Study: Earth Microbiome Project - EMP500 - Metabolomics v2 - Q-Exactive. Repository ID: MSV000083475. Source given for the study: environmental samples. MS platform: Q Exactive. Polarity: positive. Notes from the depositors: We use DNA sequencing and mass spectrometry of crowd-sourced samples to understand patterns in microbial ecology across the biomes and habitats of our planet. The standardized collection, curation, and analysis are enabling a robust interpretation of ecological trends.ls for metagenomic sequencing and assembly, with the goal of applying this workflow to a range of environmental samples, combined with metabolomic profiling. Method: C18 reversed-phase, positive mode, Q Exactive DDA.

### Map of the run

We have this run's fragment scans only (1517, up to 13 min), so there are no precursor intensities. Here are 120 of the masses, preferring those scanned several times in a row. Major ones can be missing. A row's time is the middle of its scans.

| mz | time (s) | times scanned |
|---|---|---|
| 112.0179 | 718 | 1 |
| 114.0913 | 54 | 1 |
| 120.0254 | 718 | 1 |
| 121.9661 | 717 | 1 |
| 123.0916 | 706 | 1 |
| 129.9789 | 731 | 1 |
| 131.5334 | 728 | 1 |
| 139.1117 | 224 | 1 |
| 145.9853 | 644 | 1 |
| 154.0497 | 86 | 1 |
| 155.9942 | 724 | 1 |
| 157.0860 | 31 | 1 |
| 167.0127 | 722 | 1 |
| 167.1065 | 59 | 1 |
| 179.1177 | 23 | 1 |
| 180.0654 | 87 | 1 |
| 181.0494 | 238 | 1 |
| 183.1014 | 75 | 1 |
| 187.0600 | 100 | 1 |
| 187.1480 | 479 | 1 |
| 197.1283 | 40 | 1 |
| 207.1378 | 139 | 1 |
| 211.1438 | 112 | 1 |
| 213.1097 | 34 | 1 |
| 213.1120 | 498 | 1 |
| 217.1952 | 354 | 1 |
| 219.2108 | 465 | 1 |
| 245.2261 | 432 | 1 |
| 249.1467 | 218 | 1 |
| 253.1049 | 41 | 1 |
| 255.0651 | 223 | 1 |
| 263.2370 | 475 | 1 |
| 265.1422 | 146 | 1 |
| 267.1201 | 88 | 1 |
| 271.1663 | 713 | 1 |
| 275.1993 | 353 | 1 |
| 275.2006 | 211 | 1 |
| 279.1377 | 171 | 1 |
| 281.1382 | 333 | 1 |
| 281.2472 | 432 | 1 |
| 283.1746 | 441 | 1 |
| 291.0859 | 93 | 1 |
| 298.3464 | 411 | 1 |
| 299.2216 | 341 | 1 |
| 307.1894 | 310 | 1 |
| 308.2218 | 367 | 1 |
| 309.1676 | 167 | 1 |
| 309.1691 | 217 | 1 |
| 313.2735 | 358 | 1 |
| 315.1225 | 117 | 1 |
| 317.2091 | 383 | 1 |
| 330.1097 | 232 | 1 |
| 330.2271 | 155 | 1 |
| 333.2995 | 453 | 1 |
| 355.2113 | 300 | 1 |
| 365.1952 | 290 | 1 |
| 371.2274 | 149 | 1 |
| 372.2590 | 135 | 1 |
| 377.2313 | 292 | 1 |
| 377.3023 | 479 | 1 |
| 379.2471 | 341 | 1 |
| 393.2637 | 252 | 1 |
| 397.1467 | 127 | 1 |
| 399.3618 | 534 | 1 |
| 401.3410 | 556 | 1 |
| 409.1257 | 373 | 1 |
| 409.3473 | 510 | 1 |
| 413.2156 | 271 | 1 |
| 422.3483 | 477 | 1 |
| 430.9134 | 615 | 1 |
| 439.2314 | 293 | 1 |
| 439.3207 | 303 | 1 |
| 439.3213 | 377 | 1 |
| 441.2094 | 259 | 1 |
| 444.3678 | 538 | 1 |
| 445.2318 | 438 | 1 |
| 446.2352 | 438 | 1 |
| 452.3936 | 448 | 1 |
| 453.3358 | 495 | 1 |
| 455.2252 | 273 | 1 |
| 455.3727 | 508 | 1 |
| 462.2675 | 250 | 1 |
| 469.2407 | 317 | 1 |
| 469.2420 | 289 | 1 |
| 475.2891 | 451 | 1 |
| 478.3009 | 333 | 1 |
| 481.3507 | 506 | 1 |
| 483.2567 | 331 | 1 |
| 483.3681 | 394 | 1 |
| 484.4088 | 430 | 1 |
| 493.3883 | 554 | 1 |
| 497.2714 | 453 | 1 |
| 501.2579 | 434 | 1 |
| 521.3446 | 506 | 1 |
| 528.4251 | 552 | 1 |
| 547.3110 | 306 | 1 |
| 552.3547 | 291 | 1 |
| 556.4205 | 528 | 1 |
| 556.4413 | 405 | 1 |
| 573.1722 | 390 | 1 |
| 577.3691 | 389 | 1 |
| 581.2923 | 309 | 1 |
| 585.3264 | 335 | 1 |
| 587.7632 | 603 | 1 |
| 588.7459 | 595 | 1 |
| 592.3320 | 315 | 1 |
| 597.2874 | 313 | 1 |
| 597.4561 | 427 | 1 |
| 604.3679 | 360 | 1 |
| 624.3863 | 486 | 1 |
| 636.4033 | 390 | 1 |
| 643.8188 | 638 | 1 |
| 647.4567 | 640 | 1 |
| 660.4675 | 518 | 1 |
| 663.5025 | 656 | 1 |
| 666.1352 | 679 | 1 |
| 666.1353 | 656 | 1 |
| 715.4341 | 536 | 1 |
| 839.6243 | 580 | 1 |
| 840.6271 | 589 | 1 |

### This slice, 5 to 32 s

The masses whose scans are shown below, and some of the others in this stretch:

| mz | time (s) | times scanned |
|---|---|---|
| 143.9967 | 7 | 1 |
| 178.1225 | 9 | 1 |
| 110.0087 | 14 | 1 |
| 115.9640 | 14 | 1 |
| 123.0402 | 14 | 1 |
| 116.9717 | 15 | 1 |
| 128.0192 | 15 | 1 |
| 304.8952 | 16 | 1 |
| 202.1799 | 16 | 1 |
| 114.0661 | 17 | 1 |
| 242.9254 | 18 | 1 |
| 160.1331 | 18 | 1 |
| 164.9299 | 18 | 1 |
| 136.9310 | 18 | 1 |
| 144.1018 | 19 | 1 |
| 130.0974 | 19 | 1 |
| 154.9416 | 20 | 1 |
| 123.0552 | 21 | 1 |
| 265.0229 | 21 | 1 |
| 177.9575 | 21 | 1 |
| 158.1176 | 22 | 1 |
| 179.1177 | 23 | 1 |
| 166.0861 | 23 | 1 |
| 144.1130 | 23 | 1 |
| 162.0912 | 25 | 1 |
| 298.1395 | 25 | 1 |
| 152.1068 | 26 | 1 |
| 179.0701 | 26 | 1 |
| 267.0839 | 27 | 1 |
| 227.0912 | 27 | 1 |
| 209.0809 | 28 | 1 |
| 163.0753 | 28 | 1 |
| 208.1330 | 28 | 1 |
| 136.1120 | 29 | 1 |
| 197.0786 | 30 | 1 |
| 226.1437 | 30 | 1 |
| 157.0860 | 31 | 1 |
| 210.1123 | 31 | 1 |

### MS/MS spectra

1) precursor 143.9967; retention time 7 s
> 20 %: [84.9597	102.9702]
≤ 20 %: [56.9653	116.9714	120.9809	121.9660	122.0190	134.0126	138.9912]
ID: Reads as calcium adduct ion (CaC4H5N2Na+). (p = 0.80)

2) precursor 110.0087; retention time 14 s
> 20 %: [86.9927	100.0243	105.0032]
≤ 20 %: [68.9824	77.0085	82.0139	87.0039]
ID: Reads as magnesium adduct ion (MgC3H4NO2+). (p = 0.97)

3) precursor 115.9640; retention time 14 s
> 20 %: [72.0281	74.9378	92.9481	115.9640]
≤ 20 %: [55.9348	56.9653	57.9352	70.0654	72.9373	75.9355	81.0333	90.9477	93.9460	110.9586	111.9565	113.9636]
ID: Likely inorganic or metal-containing ion. (p = 0.80)

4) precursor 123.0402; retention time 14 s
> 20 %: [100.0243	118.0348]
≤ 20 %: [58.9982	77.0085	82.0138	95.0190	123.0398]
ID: Reads as magnesium adduct ion (MgC4H7N2O+). (p = 0.89)

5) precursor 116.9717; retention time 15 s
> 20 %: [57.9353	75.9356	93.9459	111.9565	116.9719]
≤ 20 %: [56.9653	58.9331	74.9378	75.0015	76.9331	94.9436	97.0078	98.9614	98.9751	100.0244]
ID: Likely inorganic or metal-containing ion. (p = 0.80)

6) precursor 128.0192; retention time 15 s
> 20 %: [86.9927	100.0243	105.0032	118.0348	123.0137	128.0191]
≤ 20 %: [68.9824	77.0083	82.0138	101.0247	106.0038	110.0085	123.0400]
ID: Reads as magnesium adduct ion (MgC3H6NO3+). (p = 0.73)

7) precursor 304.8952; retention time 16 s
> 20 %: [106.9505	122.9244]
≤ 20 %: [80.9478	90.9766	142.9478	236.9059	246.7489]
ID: Likely inorganic or metal-containing ion. (p = 0.80)

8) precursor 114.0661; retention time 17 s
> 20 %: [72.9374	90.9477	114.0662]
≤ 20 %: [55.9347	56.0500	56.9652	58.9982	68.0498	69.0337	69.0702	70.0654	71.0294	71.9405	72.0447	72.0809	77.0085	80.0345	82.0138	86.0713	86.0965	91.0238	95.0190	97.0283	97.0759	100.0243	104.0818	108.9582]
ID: Composition C4H8N3O+; not identified further.

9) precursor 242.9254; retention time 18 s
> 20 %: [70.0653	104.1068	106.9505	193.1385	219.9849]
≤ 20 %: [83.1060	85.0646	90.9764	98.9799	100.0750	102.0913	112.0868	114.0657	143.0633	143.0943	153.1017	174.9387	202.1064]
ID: Likely inorganic or metal-containing ion. A better scan would help confirm this. (p = 0.78)

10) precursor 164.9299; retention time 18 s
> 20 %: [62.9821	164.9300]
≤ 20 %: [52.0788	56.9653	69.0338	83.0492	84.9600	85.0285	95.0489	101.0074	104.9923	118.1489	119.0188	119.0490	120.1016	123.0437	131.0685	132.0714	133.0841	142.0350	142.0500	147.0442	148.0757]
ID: Unassigned.

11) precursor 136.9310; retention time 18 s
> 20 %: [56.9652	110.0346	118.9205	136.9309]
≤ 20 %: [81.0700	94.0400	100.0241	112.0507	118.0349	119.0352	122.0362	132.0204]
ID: Neutral losses: H2O to 118.9205, HPO3 to 56.9652.

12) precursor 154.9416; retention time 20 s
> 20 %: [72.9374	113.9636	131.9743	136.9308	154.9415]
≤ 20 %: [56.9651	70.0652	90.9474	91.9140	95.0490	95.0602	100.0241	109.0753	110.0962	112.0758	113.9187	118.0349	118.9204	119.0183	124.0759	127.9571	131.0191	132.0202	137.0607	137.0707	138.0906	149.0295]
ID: Likely inorganic or metal-containing ion. (p = 0.80)

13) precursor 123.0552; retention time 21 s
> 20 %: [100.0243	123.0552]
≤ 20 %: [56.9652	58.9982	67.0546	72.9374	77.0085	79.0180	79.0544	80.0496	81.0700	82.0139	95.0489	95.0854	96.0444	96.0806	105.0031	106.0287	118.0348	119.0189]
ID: Tentative composition C6H7N2O+.

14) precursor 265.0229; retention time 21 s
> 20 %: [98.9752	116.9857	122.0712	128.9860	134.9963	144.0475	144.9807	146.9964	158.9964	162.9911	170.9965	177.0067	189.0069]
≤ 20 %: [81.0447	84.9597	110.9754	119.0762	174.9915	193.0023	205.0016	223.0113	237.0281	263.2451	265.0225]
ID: Reads as calcium adduct ion (CaC7H13O8+). A better scan would help confirm this. (p = 0.90)

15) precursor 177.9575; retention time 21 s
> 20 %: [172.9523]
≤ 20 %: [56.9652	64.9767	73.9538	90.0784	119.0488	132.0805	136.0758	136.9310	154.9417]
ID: Likely inorganic or metal-containing ion. (p = 0.80)

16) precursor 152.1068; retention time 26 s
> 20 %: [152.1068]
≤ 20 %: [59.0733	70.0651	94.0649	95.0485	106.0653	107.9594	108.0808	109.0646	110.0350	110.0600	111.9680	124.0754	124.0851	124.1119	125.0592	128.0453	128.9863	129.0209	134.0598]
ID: Composition C9H14NO+; not identified further. (p = 0.94).
Peak formulas, by exact mass:
70.0651 C4H8N+ (C5H6O lost)
94.0649 C6H8N+ (C3H6O lost)
95.0485 C6H7O+ (C3H7N lost)
106.0653 C7H8N+ (C2H6O lost)
108.0808 C7H10N+ (C2H4O lost)
109.0646 C7H9O+ (C2H5N lost)
110.0600 C6H8NO+ (C3H6 lost)
124.0754 C7H10NO+ (C2H4 lost)
124.1119 C8H14N+ (CO lost)
152.1068 C9H14NO+ (precursor)
Possible structures for C9H13NO [M+H]+ (probability):
Mearsine, CC1=NC2CC(=O)C1C(C)C2: 0.13
CC1CC(=O)C2=C1CCCN2: 0.05
2,3-dimethyl-5,6,7,8-tetrahydropyrrolizin-1-one, CC1=C(C)N2CCCC2C1=O: 0.04
other: 0.78

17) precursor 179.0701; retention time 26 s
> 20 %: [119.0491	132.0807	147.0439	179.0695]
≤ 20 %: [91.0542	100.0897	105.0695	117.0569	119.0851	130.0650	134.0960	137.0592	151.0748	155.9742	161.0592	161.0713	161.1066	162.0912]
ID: Tentatively Methyl 4-hydroxycinnamate, COC(=O)C=Cc1ccc(O)cc1 (C10H10O3, [M+H]+). (p = 0.63). Class: Cinnamic acids and derivatives.
Peak formulas, by exact mass:
91.0542 C7H7+ (C3H4O3 lost)
119.0491 C8H7O+ (C2H4O2 lost)
137.0592 C8H9O2+ (C2H2O lost)
147.0439 C9H7O2+ (CH4O lost)
179.0695 C10H11O3+ (precursor)
Possible structures for C10H10O3 [M+H]+ (probability):
Methyl 4-hydroxycinnamate, COC(=O)C=Cc1ccc(O)cc1: 0.63
methyl (2E)-3-(3-hydroxyphenyl)acrylate, COC(=O)C=Cc1cccc(O)c1: 0.04
other: 0.33

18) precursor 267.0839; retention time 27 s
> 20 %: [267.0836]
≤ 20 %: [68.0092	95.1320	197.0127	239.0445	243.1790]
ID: Tentative composition C11H16NaO6+. This ion alone may not settle the call.

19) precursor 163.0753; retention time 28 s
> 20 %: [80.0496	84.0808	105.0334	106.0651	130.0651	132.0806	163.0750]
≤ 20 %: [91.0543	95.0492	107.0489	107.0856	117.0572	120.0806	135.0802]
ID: By mass alone: 106.0651 C7H8N+, 84.0808 C5H10N+. Often a marker: 84.0808 (lysine or pipecolate immonium); isomers are possible.

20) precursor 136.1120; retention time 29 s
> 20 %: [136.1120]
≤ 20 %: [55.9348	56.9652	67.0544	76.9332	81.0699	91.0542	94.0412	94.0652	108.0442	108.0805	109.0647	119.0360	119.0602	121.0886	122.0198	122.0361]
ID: Composition C9H14N+; not identified further.

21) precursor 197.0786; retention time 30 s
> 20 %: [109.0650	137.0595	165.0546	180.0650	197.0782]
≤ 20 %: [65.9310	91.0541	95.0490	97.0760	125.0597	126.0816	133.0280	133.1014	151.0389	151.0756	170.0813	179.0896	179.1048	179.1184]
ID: Tentative composition C8H14NaO4+. A better scan would help confirm this.

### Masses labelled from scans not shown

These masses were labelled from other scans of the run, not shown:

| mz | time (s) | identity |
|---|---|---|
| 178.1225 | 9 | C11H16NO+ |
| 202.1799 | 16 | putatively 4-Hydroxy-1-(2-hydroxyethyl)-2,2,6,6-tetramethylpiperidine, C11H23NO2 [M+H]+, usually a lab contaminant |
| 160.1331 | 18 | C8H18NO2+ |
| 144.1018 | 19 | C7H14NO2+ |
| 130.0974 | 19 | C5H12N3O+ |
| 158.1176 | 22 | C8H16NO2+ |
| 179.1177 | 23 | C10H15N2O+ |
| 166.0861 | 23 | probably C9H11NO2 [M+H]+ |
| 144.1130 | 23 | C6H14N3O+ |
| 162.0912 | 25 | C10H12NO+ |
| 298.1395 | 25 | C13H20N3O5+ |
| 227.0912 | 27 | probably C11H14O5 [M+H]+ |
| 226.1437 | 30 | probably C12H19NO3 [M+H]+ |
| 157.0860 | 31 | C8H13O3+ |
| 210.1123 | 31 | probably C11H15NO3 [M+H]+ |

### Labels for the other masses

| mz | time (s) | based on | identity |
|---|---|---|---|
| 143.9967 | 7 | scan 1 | probably a calcium adduct ion |
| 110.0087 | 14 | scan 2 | probably a magnesium adduct ion |
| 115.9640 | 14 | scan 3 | probably an inorganic or metal-containing ion |
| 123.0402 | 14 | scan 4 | probably a magnesium adduct ion |
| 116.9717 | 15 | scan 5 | probably an inorganic or metal-containing ion |
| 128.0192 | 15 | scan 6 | probably a magnesium adduct ion |
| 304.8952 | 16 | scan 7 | probably an inorganic or metal-containing ion |
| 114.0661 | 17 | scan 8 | probably C4H8N3O+ |
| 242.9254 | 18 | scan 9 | probably an inorganic or metal-containing ion |
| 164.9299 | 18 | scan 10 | unassigned |
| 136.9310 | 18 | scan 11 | unassigned |
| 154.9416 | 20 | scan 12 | probably an inorganic or metal-containing ion |
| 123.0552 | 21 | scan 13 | tentatively C6H7N2O+ |
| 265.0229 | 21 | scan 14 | probably a calcium adduct ion |
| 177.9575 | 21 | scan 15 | probably an inorganic or metal-containing ion |
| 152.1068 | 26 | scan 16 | C9H14NO+ |
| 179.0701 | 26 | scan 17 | tentatively Methyl 4-hydroxycinnamate, C10H10O3 [M+H]+ |
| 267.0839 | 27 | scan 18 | tentatively C11H16NaO6+ |
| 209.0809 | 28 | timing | probably [M+H-H2O]+ of the molecule that gives 227.0912 (C11H14O5) |
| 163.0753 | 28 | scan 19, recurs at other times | unassigned (perhaps background, or a peak's tail) |
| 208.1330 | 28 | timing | probably [M+H-H2O]+ of the molecule that gives 226.1437 (C12H19NO3) |
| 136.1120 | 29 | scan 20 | probably C9H14N+ |
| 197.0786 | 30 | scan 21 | tentatively C8H14NaO4+ |

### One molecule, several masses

- At 27 s, 2 masses probably come from one molecule, C11H14O5: 227.0912 [M+H]+ and 209.0809 [M+H-H2O]+.
- At 30 s, 2 masses probably come from one molecule, C12H19NO3: 226.1437 [M+H]+ and 208.1330 [M+H-H2O]+.